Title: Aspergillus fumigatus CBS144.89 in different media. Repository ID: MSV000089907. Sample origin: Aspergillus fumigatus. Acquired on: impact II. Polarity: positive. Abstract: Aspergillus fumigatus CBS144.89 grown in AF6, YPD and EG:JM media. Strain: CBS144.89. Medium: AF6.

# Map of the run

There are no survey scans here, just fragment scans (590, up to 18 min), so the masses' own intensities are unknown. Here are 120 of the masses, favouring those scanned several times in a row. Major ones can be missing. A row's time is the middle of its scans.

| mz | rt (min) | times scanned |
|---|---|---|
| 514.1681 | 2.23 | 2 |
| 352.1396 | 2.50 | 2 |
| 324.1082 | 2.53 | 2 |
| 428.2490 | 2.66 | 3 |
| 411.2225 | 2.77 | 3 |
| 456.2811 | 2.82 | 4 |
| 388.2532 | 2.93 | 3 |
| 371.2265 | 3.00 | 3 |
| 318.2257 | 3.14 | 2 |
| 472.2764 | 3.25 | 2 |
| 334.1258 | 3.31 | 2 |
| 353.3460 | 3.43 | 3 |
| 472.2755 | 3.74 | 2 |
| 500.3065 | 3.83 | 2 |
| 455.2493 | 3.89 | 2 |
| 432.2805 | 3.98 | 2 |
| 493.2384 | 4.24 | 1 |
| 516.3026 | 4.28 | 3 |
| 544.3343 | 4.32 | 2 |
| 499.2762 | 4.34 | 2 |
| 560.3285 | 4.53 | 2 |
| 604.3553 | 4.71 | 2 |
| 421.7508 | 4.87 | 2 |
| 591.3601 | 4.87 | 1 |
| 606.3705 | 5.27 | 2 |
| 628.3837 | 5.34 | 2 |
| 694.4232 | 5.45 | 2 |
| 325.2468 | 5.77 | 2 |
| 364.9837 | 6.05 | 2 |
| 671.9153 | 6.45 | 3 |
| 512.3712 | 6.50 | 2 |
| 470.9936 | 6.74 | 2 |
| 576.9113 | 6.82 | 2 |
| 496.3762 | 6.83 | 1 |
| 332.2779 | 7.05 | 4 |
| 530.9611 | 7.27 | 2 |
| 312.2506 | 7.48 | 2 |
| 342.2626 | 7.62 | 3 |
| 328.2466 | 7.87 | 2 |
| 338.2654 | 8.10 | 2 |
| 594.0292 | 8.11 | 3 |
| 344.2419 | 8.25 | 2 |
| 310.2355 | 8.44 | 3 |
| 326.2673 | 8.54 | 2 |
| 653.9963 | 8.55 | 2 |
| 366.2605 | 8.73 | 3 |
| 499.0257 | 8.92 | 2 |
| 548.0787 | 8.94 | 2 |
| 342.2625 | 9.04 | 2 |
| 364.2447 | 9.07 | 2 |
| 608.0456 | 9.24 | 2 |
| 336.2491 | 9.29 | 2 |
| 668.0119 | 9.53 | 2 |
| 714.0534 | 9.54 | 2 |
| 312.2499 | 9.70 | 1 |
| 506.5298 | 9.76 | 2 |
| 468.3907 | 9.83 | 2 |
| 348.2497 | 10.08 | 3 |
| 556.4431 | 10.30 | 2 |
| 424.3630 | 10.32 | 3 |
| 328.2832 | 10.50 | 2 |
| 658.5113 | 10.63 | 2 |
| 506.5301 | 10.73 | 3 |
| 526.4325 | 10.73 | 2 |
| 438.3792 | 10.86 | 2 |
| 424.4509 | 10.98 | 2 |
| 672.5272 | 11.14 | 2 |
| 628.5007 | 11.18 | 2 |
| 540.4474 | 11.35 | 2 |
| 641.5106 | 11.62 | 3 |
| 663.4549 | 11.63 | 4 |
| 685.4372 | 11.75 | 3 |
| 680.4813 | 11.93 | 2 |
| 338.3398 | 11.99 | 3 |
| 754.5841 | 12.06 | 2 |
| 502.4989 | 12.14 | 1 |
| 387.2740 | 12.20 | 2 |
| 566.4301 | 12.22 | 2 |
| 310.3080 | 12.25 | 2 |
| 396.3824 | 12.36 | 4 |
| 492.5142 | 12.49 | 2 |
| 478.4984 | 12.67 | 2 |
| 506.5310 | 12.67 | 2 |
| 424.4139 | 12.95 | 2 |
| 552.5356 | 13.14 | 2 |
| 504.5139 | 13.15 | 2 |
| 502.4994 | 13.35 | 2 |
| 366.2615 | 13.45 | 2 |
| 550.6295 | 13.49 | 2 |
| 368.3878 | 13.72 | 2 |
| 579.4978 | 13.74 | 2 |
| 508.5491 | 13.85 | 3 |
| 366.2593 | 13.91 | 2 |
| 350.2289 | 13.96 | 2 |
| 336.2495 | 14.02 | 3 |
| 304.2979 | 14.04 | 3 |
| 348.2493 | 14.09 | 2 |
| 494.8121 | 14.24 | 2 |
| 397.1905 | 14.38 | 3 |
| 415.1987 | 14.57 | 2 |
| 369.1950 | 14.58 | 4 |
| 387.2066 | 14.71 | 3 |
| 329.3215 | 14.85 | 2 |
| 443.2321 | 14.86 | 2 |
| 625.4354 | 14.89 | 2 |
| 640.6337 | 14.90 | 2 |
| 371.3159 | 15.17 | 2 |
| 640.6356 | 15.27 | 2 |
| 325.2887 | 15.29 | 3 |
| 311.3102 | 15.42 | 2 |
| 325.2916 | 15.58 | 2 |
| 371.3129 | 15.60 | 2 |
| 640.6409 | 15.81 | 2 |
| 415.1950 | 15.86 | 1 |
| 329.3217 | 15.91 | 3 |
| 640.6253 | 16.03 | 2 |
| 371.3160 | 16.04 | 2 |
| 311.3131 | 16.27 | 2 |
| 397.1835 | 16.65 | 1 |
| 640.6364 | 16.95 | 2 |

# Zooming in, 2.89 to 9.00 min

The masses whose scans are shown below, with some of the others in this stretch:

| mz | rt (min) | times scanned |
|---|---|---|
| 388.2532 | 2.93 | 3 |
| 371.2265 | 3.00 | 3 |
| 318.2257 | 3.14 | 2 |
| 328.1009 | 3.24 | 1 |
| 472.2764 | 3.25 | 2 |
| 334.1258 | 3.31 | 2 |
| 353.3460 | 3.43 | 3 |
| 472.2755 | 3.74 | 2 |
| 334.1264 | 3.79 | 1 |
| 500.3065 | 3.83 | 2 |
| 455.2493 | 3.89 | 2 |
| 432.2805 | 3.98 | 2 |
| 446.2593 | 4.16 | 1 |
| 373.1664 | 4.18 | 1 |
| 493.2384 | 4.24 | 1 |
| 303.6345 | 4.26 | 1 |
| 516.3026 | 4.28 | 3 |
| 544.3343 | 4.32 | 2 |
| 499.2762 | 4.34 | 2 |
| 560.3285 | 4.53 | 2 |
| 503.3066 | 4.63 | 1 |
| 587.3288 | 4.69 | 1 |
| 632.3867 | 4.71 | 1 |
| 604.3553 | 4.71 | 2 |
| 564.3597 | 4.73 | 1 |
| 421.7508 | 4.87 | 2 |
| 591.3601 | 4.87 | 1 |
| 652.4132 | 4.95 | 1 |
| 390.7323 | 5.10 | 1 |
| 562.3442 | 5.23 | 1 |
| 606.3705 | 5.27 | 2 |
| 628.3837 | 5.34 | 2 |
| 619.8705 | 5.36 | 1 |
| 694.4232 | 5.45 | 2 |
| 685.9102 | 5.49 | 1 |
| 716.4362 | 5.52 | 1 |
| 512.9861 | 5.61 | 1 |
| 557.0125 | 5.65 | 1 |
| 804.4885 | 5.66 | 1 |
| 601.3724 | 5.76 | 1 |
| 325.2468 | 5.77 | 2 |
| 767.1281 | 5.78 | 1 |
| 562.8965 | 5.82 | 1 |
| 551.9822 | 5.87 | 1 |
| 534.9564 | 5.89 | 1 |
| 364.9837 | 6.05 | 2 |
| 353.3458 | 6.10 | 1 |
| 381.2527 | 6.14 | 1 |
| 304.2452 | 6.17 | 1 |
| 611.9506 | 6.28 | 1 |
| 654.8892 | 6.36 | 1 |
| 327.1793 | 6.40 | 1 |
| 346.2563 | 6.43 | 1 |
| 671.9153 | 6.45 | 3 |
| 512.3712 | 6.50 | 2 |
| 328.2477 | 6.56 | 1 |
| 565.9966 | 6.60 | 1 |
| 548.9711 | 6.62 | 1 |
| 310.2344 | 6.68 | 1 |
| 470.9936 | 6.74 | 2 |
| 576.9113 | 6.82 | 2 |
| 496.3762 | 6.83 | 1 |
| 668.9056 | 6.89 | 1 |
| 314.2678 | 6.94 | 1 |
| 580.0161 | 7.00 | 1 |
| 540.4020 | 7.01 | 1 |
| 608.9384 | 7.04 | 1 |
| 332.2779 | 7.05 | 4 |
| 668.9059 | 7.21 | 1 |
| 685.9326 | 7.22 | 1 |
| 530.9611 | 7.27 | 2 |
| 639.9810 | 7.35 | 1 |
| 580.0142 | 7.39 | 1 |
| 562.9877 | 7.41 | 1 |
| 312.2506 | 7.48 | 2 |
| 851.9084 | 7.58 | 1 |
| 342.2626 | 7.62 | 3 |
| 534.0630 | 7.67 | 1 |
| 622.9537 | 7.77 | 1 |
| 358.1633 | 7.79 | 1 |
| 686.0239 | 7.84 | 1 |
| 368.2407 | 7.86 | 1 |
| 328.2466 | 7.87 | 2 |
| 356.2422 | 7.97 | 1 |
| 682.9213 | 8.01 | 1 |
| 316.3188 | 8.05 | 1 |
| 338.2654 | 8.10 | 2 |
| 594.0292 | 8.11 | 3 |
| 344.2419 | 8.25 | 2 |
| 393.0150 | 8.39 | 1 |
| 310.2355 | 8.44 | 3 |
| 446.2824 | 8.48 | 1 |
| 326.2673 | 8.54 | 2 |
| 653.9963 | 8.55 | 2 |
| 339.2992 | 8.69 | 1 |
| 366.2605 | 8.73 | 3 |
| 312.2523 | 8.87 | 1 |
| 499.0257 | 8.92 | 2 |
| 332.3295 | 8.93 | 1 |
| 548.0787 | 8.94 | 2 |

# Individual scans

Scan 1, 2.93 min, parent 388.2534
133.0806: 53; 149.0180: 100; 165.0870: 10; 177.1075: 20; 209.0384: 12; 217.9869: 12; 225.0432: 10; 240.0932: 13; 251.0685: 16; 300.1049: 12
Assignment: Best ion formula, uncertain: C16H38NO9+. This scan alone may not settle the call. Some main peaks are unassigned, so the spectrum may be mixed.

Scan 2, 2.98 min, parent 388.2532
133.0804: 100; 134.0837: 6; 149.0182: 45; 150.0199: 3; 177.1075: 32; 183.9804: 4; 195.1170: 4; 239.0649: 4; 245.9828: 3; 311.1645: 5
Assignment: Best ion formula, uncertain: C16H38NO9+. Some main peaks are unassigned, so the spectrum may be mixed.

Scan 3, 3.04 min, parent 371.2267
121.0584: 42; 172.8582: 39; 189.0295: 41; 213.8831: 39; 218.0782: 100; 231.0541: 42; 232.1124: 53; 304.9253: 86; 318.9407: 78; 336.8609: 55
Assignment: Best ion formula, uncertain: C16H35O9+. This ion alone may not settle the call. Some main peaks are unassigned, so the spectrum may be mixed.

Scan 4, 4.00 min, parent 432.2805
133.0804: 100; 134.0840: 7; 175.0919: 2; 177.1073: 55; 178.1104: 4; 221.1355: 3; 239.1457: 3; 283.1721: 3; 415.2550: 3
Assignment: Best ion formula, uncertain: C18H42NO10+. The call may need more than this one scan. Some main peaks are unassigned, so the spectrum may be mixed.

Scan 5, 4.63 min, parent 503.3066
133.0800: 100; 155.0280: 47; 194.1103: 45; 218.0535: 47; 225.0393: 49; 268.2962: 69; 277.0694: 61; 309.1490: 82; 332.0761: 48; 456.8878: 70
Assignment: Best ion formula, uncertain: C22H47O12+. This ion alone may not settle the call. Some main peaks are unassigned, so the spectrum may be mixed.

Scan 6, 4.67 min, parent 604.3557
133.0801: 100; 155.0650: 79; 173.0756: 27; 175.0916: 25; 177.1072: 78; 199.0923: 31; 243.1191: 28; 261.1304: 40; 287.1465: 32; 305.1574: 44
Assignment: Ion formula C26H54NO14+; adduct and structure open. This scan alone may not settle the call. Some main peaks are unassigned, so the spectrum may be mixed.

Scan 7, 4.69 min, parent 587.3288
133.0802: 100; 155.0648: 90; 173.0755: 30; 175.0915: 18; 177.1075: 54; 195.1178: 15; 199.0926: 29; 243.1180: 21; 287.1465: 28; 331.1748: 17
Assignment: Best ion formula, uncertain: C26H51O14+. This ion alone may not settle the call. Some main peaks are unassigned, so the spectrum may be mixed.

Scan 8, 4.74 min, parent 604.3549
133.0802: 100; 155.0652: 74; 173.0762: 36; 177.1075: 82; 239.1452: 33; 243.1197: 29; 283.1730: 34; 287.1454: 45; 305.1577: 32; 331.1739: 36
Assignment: Best ion formula, uncertain: C26H54NO14+. This scan alone may not settle the call. Some main peaks are unassigned, so the spectrum may be mixed.

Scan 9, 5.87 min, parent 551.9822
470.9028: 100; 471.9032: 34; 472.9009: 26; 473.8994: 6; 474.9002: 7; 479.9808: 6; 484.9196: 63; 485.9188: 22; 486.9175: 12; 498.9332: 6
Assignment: Likely inorganic or metal-containing ion. Confidence 0.65.

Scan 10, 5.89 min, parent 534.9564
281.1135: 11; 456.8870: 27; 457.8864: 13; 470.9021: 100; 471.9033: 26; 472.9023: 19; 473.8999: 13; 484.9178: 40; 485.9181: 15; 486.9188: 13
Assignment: Likely inorganic or metal-containing ion. Confidence 0.65.

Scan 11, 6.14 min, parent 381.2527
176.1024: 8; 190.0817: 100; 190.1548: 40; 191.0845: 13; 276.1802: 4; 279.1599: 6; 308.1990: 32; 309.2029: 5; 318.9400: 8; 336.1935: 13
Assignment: Ion formula C24H33N2O2+; adduct and structure open. Some main peaks are unassigned, so the spectrum may be mixed.

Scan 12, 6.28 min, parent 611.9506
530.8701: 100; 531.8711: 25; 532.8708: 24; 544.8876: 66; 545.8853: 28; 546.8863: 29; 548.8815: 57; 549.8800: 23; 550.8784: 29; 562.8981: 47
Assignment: Likely inorganic or metal-containing ion. Confidence 0.65.

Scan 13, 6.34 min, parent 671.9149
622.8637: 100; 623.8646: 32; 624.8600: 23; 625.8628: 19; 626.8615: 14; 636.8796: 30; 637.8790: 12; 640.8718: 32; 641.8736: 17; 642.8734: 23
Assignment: Likely inorganic or metal-containing ion. Confidence 0.80.

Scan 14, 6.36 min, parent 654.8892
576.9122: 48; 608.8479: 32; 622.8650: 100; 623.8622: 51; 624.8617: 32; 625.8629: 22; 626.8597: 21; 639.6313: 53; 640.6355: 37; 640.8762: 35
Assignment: Likely inorganic or metal-containing ion. Confidence 0.65.

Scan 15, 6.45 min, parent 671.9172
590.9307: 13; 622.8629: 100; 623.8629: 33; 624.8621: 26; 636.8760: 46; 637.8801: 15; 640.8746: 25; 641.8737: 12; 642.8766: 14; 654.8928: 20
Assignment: Likely inorganic or metal-containing ion. Confidence 0.80.

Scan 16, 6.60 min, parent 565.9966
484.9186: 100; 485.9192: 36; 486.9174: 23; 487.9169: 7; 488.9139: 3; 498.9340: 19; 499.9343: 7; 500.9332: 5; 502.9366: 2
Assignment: Likely inorganic or metal-containing ion. Confidence 0.65.

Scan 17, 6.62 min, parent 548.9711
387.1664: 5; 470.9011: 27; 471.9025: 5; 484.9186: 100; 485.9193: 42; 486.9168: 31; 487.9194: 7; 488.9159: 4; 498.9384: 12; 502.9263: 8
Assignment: Likely inorganic or metal-containing ion. Confidence 0.65.

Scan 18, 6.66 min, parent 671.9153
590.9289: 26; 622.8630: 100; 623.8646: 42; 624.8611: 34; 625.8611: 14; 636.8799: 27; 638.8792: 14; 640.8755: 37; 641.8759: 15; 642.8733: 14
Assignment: Likely inorganic or metal-containing ion. Confidence 0.80.

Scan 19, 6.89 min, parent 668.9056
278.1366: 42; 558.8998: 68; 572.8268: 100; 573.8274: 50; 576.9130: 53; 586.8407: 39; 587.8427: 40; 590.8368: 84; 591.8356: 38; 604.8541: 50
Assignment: Likely inorganic or metal-containing ion. Confidence 0.80.

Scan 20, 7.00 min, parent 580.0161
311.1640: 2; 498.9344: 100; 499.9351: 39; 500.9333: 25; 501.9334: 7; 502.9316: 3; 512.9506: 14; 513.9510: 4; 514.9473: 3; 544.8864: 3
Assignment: Likely inorganic or metal-containing ion. Confidence 0.80.

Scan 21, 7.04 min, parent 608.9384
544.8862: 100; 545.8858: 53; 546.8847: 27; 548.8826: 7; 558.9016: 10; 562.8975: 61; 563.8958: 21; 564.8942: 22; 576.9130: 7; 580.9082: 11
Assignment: Likely inorganic or metal-containing ion. Confidence 0.65.

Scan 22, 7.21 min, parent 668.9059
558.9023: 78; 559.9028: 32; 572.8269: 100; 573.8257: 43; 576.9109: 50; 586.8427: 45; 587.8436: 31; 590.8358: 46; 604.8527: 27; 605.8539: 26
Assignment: Likely inorganic or metal-containing ion. Confidence 0.80.

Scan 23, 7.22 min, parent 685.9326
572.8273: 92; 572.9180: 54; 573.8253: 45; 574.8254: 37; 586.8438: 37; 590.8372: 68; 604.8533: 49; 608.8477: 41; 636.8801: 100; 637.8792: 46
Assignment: Likely inorganic or metal-containing ion. Confidence 0.65.

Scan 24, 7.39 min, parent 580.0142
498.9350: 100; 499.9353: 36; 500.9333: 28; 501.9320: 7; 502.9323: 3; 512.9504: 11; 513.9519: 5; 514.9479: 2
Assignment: Likely inorganic or metal-containing ion. Confidence 0.80.

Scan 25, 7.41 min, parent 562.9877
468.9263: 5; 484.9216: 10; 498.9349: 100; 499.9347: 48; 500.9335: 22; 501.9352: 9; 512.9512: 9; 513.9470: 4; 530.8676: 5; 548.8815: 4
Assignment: Likely inorganic or metal-containing ion. Confidence 0.65.

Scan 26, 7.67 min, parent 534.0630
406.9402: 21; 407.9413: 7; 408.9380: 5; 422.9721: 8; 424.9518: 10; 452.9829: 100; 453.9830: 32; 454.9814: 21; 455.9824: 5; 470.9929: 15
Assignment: Likely inorganic or metal-containing ion. Confidence 0.65.

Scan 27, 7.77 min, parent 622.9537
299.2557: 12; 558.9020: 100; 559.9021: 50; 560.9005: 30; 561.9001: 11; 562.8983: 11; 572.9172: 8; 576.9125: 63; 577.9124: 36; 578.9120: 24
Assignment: Likely inorganic or metal-containing ion. Confidence 0.65.

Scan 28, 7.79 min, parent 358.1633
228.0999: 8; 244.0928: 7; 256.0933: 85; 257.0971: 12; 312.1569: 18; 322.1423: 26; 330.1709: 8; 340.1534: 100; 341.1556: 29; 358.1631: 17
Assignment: Best ion formula, uncertain: C20H24NO5+.

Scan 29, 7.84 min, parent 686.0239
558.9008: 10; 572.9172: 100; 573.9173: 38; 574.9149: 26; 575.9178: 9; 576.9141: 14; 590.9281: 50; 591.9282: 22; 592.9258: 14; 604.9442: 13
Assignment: Likely inorganic or metal-containing ion. Confidence 0.65.

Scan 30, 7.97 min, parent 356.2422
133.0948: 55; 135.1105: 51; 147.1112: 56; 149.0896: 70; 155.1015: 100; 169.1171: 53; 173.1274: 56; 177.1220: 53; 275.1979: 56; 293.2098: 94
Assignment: Best ion formula, uncertain: C19H34NO5+. Some main peaks are unassigned, so the spectrum may be mixed.

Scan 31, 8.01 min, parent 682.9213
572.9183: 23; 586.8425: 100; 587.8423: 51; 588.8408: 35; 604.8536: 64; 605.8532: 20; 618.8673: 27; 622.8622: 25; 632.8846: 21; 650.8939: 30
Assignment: Likely inorganic or metal-containing ion. Confidence 0.65.

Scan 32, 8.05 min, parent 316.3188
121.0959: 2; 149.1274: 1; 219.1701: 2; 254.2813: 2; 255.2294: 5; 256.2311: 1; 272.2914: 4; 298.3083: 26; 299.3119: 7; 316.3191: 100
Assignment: Best ion formula, uncertain: C19H42NO2+.

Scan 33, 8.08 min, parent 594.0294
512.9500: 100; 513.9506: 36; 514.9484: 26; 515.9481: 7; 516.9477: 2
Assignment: Likely inorganic or metal-containing ion. Confidence 0.80.

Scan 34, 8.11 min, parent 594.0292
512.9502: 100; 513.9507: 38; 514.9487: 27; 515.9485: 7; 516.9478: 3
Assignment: Likely inorganic or metal-containing ion. Confidence 0.80.

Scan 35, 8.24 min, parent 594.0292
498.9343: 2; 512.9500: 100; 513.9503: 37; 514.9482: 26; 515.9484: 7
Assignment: Likely inorganic or metal-containing ion. Confidence 0.80.

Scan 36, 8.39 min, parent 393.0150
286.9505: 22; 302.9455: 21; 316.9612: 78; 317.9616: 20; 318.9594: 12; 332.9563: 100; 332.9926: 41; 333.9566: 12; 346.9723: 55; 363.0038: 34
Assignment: Likely inorganic or metal-containing ion. Confidence 0.65.

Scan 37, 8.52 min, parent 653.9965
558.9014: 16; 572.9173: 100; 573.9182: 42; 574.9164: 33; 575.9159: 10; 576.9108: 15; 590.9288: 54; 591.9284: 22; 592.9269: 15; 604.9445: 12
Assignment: Likely inorganic or metal-containing ion. Confidence 0.80.

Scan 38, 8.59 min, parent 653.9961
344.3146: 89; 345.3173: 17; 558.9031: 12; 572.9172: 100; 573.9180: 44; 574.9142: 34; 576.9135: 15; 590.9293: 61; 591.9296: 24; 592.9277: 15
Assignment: Likely inorganic or metal-containing ion. Confidence 0.80.

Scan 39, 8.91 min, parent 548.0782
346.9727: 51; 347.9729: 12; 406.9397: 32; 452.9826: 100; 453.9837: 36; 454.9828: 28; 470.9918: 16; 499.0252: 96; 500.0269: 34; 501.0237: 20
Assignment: Likely inorganic or metal-containing ion. Confidence 0.80.

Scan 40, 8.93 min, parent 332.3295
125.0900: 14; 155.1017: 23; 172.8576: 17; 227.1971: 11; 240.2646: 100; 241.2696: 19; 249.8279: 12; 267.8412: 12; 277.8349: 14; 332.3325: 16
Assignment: Best ion formula, uncertain: C23H42N+. Some main peaks are unassigned, so the spectrum may be mixed.

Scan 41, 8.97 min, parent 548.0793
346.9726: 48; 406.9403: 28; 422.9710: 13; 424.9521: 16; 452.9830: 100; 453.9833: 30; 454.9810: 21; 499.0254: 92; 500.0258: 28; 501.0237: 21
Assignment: Likely inorganic or metal-containing ion. Confidence 0.80.

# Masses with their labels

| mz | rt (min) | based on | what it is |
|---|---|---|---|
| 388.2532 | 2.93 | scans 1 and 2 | tentatively C16H38NO9+ (the spectrum may be mixed) |
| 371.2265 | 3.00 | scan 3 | tentatively C16H35O9+ (the spectrum may be mixed) |
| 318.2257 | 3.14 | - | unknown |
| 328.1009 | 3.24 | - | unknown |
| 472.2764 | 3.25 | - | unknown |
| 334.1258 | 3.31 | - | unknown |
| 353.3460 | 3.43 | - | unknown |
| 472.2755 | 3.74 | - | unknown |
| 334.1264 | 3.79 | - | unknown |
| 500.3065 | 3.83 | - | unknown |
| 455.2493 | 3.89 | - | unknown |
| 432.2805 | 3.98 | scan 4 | tentatively C18H42NO10+ (the spectrum may be mixed) |
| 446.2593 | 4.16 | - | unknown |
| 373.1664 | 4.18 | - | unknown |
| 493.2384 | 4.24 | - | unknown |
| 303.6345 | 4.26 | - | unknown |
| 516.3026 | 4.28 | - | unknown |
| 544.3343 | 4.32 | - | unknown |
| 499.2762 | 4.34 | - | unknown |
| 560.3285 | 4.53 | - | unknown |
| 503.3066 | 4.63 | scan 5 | tentatively C22H47O12+ (the spectrum may be mixed) |
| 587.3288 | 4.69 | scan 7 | tentatively C26H51O14+ (the spectrum may be mixed) |
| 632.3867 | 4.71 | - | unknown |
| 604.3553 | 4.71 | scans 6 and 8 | probably C26H54NO14+ (the spectrum may be mixed) |
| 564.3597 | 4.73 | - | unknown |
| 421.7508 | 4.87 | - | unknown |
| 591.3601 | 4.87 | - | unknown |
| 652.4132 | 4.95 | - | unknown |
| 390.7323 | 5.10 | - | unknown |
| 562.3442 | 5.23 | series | probably a PEG-type polymer or detergent, one of a series with steps of C2H4O |
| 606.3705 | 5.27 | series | probably a PEG-type polymer or detergent, one of a series with steps of C2H4O |
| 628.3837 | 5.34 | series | probably a PEG-type polymer or detergent, one of a series with steps of C2H4O |
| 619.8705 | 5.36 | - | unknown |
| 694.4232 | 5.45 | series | probably a PEG-type polymer or detergent, one of a series with steps of C2H4O |
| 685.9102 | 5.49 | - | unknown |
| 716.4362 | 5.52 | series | probably a PEG-type polymer or detergent, one of a series with steps of C2H4O |
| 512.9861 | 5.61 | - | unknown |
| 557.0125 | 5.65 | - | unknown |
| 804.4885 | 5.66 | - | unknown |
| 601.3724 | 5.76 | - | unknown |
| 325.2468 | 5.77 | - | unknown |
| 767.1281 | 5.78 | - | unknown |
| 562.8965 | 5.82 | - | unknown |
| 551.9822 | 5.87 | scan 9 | probably an inorganic or metal-containing ion |
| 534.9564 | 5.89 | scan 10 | probably an inorganic or metal-containing ion |
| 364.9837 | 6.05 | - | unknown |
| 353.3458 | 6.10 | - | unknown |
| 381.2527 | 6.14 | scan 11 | probably C24H33N2O2+ (the spectrum may be mixed) |
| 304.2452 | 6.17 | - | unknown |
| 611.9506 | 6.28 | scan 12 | probably an inorganic or metal-containing ion |
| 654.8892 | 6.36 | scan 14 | probably an inorganic or metal-containing ion |
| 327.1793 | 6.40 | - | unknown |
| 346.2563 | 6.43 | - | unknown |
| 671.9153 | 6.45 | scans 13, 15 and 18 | probably an inorganic or metal-containing ion |
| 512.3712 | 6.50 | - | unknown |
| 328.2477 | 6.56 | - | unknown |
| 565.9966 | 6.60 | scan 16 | probably an inorganic or metal-containing ion |
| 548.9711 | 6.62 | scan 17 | probably an inorganic or metal-containing ion |
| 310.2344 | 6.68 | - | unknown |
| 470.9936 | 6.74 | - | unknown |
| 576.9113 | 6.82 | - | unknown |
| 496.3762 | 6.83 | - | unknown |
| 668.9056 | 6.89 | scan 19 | probably an inorganic or metal-containing ion |
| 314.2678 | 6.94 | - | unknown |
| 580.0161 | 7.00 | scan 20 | probably an inorganic or metal-containing ion |
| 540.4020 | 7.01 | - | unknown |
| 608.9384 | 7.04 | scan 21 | probably an inorganic or metal-containing ion |
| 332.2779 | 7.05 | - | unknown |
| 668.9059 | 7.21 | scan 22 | probably an inorganic or metal-containing ion |
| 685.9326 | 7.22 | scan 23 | probably an inorganic or metal-containing ion |
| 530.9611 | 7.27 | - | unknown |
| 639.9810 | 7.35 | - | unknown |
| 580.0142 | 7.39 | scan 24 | probably an inorganic or metal-containing ion |
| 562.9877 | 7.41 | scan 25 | probably an inorganic or metal-containing ion |
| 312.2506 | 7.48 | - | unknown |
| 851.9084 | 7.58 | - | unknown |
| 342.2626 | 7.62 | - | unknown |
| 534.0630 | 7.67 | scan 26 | probably an inorganic or metal-containing ion |
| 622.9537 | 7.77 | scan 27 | probably an inorganic or metal-containing ion |
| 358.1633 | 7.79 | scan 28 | tentatively C20H24NO5+ |
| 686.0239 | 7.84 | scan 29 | probably an inorganic or metal-containing ion |
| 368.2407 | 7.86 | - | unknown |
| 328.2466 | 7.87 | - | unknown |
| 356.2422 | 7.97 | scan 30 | tentatively C19H34NO5+ (the spectrum may be mixed) |
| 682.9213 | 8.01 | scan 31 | probably an inorganic or metal-containing ion |
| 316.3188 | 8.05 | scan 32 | tentatively C19H42NO2+ |
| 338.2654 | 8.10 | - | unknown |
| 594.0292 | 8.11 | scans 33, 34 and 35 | probably an inorganic or metal-containing ion |
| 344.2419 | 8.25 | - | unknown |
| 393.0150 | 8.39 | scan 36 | probably an inorganic or metal-containing ion |
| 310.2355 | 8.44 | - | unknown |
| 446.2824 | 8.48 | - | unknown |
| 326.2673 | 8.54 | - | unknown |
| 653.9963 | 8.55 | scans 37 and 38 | probably an inorganic or metal-containing ion |
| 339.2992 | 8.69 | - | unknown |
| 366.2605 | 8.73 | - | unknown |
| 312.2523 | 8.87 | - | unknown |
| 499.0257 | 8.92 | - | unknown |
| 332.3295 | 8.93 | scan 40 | tentatively C23H42N+ (the spectrum may be mixed) |
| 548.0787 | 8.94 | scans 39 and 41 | probably an inorganic or metal-containing ion |